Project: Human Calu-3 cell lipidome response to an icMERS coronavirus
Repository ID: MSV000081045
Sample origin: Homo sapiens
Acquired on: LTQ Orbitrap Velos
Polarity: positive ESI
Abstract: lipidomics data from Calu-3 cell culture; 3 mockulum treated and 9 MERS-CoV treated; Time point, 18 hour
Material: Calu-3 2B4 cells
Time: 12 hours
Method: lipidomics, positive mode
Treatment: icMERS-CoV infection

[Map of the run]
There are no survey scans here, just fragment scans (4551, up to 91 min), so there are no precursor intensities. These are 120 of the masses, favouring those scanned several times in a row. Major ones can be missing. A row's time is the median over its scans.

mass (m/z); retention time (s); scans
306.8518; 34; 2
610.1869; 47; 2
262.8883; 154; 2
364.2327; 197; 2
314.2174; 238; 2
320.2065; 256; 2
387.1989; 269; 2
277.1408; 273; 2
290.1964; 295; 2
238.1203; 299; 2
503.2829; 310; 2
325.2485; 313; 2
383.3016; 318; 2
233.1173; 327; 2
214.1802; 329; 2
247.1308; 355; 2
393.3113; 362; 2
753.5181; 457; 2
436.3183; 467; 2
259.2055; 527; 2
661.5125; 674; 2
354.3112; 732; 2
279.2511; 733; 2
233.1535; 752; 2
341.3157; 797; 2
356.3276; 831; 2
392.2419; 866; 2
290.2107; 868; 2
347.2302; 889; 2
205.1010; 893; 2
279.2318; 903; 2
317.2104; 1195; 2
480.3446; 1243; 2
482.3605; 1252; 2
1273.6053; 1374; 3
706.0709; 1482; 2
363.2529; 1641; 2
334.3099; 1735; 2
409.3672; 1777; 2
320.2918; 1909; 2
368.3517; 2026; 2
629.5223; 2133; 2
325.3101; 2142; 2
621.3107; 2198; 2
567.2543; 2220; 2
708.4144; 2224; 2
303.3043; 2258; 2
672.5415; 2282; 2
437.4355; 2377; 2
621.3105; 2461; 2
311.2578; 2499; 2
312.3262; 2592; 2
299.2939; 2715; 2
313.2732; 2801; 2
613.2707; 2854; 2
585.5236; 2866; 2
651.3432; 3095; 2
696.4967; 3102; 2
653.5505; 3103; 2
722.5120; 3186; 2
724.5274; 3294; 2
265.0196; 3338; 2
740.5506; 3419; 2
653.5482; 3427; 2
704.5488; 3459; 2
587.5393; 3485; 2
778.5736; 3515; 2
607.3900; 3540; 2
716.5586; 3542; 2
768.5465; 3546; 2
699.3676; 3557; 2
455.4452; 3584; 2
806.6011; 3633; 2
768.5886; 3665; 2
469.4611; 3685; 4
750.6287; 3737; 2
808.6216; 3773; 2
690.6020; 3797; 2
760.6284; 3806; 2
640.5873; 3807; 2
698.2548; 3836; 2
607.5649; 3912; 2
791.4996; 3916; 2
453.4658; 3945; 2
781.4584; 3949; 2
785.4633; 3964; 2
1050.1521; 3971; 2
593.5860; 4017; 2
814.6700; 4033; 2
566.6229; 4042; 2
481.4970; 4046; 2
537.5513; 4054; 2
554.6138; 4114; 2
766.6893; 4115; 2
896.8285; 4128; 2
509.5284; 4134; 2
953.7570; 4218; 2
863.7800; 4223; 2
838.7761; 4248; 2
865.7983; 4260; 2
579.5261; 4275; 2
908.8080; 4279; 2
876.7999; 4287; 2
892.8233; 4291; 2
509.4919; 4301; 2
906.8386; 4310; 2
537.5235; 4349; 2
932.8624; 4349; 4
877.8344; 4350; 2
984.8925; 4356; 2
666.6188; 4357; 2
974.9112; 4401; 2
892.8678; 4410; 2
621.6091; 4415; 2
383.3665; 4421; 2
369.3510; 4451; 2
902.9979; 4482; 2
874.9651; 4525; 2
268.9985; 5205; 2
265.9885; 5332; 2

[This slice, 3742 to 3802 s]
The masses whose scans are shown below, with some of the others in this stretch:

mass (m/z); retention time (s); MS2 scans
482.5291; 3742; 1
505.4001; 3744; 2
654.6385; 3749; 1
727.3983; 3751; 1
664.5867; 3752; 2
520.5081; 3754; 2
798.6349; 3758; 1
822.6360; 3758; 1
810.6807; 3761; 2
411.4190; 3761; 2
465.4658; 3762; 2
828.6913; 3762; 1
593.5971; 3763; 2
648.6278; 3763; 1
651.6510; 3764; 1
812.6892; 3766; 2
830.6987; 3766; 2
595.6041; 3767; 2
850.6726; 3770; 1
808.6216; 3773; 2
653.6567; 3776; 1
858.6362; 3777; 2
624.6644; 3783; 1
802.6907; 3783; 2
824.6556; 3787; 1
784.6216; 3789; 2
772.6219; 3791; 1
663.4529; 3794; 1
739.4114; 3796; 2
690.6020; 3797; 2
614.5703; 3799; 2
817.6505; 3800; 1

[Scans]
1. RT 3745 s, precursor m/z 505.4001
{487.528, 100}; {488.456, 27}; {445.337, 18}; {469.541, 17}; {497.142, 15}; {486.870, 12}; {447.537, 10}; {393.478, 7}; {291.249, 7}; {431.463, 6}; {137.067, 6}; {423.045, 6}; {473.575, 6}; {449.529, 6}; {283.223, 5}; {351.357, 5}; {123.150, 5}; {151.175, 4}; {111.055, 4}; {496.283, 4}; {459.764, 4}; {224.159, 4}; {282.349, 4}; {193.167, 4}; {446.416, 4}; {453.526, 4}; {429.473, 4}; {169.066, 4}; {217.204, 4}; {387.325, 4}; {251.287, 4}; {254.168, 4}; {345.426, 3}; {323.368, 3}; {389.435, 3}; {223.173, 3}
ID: Best ion formula, uncertain: C30H53N2O4+. A better scan would help confirm this.

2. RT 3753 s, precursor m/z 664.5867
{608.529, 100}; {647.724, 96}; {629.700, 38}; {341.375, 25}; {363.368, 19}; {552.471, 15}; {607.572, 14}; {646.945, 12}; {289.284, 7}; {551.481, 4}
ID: Reads as inorganic or metal-containing ion. (p = 0.80)

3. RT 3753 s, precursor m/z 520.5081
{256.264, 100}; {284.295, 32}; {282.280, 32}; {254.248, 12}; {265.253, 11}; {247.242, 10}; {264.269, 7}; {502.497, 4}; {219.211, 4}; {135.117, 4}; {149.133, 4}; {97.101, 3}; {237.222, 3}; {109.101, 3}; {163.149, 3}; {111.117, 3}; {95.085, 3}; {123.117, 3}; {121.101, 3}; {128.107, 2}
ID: [M+H]+ of C34H65NO2; a weak lead is N-hexadecanoyloctadec-9-enamide, CCCCCCCCC=CCCCCCCCC(=O)NC(=O)CCCCCCCCCCCCCCC or something close to it. (p = 0.61). Likely class: Fatty Acyls.
Peak formulas, by exact mass:
  247.242: C18H31+
  254.248: C16H32NO+
  256.264: C16H34NO+
  264.269: C18H34N+
  265.253: C18H33O+
  282.280: C18H36NO+
  284.295: C18H38NO+
  502.497: C34H64NO+ loss of H2O

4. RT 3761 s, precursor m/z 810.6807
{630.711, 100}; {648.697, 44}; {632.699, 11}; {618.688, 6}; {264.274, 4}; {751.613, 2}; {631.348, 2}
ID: Composition C48H92NO8+; not identified further. A better scan would help confirm this. Much of the strong signal is not assigned to this ion.

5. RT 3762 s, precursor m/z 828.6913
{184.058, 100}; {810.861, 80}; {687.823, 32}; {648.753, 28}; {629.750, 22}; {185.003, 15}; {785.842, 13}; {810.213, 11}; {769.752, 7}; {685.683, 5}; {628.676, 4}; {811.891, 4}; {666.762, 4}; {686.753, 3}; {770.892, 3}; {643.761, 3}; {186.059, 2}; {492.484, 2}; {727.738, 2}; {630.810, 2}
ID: Best ion formula, uncertain: C48H94NO9+. A better scan would help confirm this. Much of the strong signal is not assigned to this ion.

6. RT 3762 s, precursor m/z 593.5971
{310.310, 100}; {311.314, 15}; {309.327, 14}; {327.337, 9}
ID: [M+H]+ of C38H76N2O2; probably CCCCCCCCCCCCCCCCCC(=O)NCCNC(=O)CCCCCCCCCCCCCCCCC or a near isomer. (p = 0.75). Likely class: Fatty Acyls.
Peak formulas, by exact mass:
  309.327: C20H41N2+
  310.310: C20H40NO+
  327.337: C20H43N2O+

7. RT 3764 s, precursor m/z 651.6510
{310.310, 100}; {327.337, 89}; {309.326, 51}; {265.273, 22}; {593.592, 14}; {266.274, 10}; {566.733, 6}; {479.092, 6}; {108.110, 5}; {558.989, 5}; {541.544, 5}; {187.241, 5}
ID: Reads as inorganic or metal-containing ion. A better scan would help confirm this. (p = 0.78)

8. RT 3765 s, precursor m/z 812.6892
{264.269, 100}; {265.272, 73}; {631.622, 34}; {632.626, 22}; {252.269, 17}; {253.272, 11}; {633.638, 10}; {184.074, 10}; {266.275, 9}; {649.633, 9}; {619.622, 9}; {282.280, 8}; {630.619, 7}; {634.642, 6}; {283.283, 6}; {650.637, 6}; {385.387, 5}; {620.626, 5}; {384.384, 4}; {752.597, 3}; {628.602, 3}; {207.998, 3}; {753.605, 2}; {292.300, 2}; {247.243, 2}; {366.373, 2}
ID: Tentatively the lipid PC O-40:1 (C48H96NO7P, [M+H-H2O]+). Another ion of the same compound would help confirm this. (p = 0.51).
Peak formulas, by exact mass:
  184.074: C5H15NO4P+
  252.269: C17H34N+
  264.269: C18H34N+
  282.280: C18H36NO+
  630.619: C42H80NO2+ loss of C6H15O4P

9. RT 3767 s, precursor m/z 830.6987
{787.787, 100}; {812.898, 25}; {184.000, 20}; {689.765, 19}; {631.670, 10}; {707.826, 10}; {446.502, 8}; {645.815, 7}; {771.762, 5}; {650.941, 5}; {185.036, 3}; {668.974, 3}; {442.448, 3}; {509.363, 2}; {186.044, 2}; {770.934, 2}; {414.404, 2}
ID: Composition C48H97NO7P+; not identified further. A better scan would help confirm this. Much of the strong signal is not assigned to this ion.

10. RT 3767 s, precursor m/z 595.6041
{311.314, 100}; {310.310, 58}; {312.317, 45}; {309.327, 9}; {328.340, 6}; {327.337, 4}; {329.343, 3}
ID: Best ion formula, uncertain: C38H77N2O2+. What was isolated is the M+2 isotope of that ion.

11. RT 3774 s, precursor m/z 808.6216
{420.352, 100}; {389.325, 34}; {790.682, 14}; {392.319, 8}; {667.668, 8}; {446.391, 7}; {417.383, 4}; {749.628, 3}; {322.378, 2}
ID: Composition C47H87NO7P+; not identified further. (p = 0.97) Likely class: Glycerophospholipids. A better scan would help confirm this.

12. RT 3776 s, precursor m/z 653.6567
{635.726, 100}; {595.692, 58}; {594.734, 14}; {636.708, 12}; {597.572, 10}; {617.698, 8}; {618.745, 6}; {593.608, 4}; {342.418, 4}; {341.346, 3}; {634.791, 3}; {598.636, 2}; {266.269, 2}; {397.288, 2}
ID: Reads as inorganic or metal-containing ion. (p = 0.65)

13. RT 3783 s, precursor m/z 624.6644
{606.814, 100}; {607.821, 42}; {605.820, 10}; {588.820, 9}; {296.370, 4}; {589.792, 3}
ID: Composition C41H86NO2+; not identified further. A better scan would help confirm this.

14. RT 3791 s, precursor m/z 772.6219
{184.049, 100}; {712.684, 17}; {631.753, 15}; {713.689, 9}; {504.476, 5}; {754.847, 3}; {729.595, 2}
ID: Best ion formula, uncertain: C44H87NO7P+. A better scan would help confirm this. (p = 0.71).
Peak formulas, by exact mass:
  504.476: C33H62NO2+

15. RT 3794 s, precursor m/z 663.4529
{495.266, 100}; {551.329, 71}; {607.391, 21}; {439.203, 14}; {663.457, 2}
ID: [M+H]+ of C42H63O4P; probably Tris(2,4-di-tert-butylphenyl)phosphate, CC(C)(C)c1ccc(OP(=O)(Oc2ccc(C(C)(C)C)cc2C(C)(C)C)Oc2ccc(C(C)(C)C)cc2C(C)(C)C)c(C(C)(C)C)c1 or a near isomer. (p = 0.75). Likely class: Organic phosphoric acids and derivatives.
Possible structures for C42H63O4P [M+H]+ (probability):
  0.40 Tris(2,4-di-tert-butylphenyl)phosphate, CC(C)(C)c1ccc(OP(=O)(Oc2ccc(C(C)(C)C)cc2C(C)(C)C)Oc2ccc(C(C)(C)C)cc2C(C)(C)C)c(C(C)(C)C)c1
  0.04 tris(3,5-ditert-butylphenyl) phosphate, CC(C)(C)c1cc(OP(=O)(Oc2cc(C(C)(C)C)cc(C(C)(C)C)c2)Oc2cc(C(C)(C)C)cc(C(C)(C)C)c2)cc(C(C)(C)C)c1
  0.56 something else
Peak formulas, by exact mass:
  439.203: C26H32O4P+
  495.266: C30H40O4P+ loss of C12H24
  551.329: C34H48O4P+ loss of C8H16
  607.391: C38H56O4P+ loss of C4H8
  663.457: precursor

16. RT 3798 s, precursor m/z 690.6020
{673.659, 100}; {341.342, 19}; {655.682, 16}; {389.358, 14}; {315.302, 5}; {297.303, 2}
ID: Reads as inorganic or metal-containing ion. (p = 0.80)

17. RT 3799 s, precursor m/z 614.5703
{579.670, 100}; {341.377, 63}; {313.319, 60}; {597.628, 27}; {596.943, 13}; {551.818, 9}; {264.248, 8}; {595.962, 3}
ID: Best ion formula, uncertain: C37H76NO5+. A better scan would help confirm this. Much of the strong signal is not assigned to this ion.

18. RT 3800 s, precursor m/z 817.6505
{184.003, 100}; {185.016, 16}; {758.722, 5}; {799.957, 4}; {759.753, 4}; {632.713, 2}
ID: Best ion formula, uncertain: C48H90NaO8+. Another ion of the same compound would help confirm this. Much of the strong signal is not assigned to this ion.

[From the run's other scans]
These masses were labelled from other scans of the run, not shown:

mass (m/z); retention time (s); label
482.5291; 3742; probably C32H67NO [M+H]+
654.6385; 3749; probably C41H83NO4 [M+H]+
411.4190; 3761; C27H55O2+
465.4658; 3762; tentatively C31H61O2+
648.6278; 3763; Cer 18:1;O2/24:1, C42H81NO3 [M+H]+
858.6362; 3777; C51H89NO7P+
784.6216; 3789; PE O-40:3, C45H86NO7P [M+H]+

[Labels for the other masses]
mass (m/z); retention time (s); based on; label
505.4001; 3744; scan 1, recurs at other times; tentatively C30H53N2O4+ (perhaps background, or a peak's tail)
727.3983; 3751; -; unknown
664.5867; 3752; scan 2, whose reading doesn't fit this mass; unknown
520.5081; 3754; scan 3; tentatively N-hexadecanoyloctadec-9-enamide or an isomer, C34H65NO2 [M+H]+, usually a lab contaminant
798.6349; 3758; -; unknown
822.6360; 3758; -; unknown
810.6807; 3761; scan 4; probably C48H92NO8+ (the spectrum may be mixed)
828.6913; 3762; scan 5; tentatively C48H94NO9+ (the spectrum may be mixed)
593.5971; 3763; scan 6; likely CCCCCCCCCCCCCCCCCC(=O)NCCNC(=O)CCCCCCCCCCCCCCCCC or an isomer, C38H76N2O2 [M+H]+, usually a lab contaminant
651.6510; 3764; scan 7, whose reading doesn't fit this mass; unknown
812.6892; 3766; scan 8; tentatively PC O-40:1, C48H96NO7P [M+H-H2O]+
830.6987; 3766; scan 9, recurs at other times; probably C48H97NO7P+ (the spectrum may be mixed) (perhaps background, or a peak's tail)
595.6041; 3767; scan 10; perhaps an isotope peak of C38H77N2O2+
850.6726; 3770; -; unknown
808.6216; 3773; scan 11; probably C47H87NO7P+
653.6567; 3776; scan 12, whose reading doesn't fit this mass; unknown
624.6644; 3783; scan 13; probably C41H86NO2+
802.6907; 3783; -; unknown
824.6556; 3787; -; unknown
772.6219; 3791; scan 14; tentatively C44H87NO7P+
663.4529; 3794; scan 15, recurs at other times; likely Tris(2,4-di-tert-butylphenyl)phosphate or an isomer, C42H63O4P [M+H]+, usually a lab contaminant (perhaps background, or a peak's tail)
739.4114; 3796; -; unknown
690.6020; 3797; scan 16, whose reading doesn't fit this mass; unknown
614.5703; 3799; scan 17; tentatively C37H76NO5+ (the spectrum may be mixed)
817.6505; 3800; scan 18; tentatively C48H90NaO8+ (the spectrum may be mixed)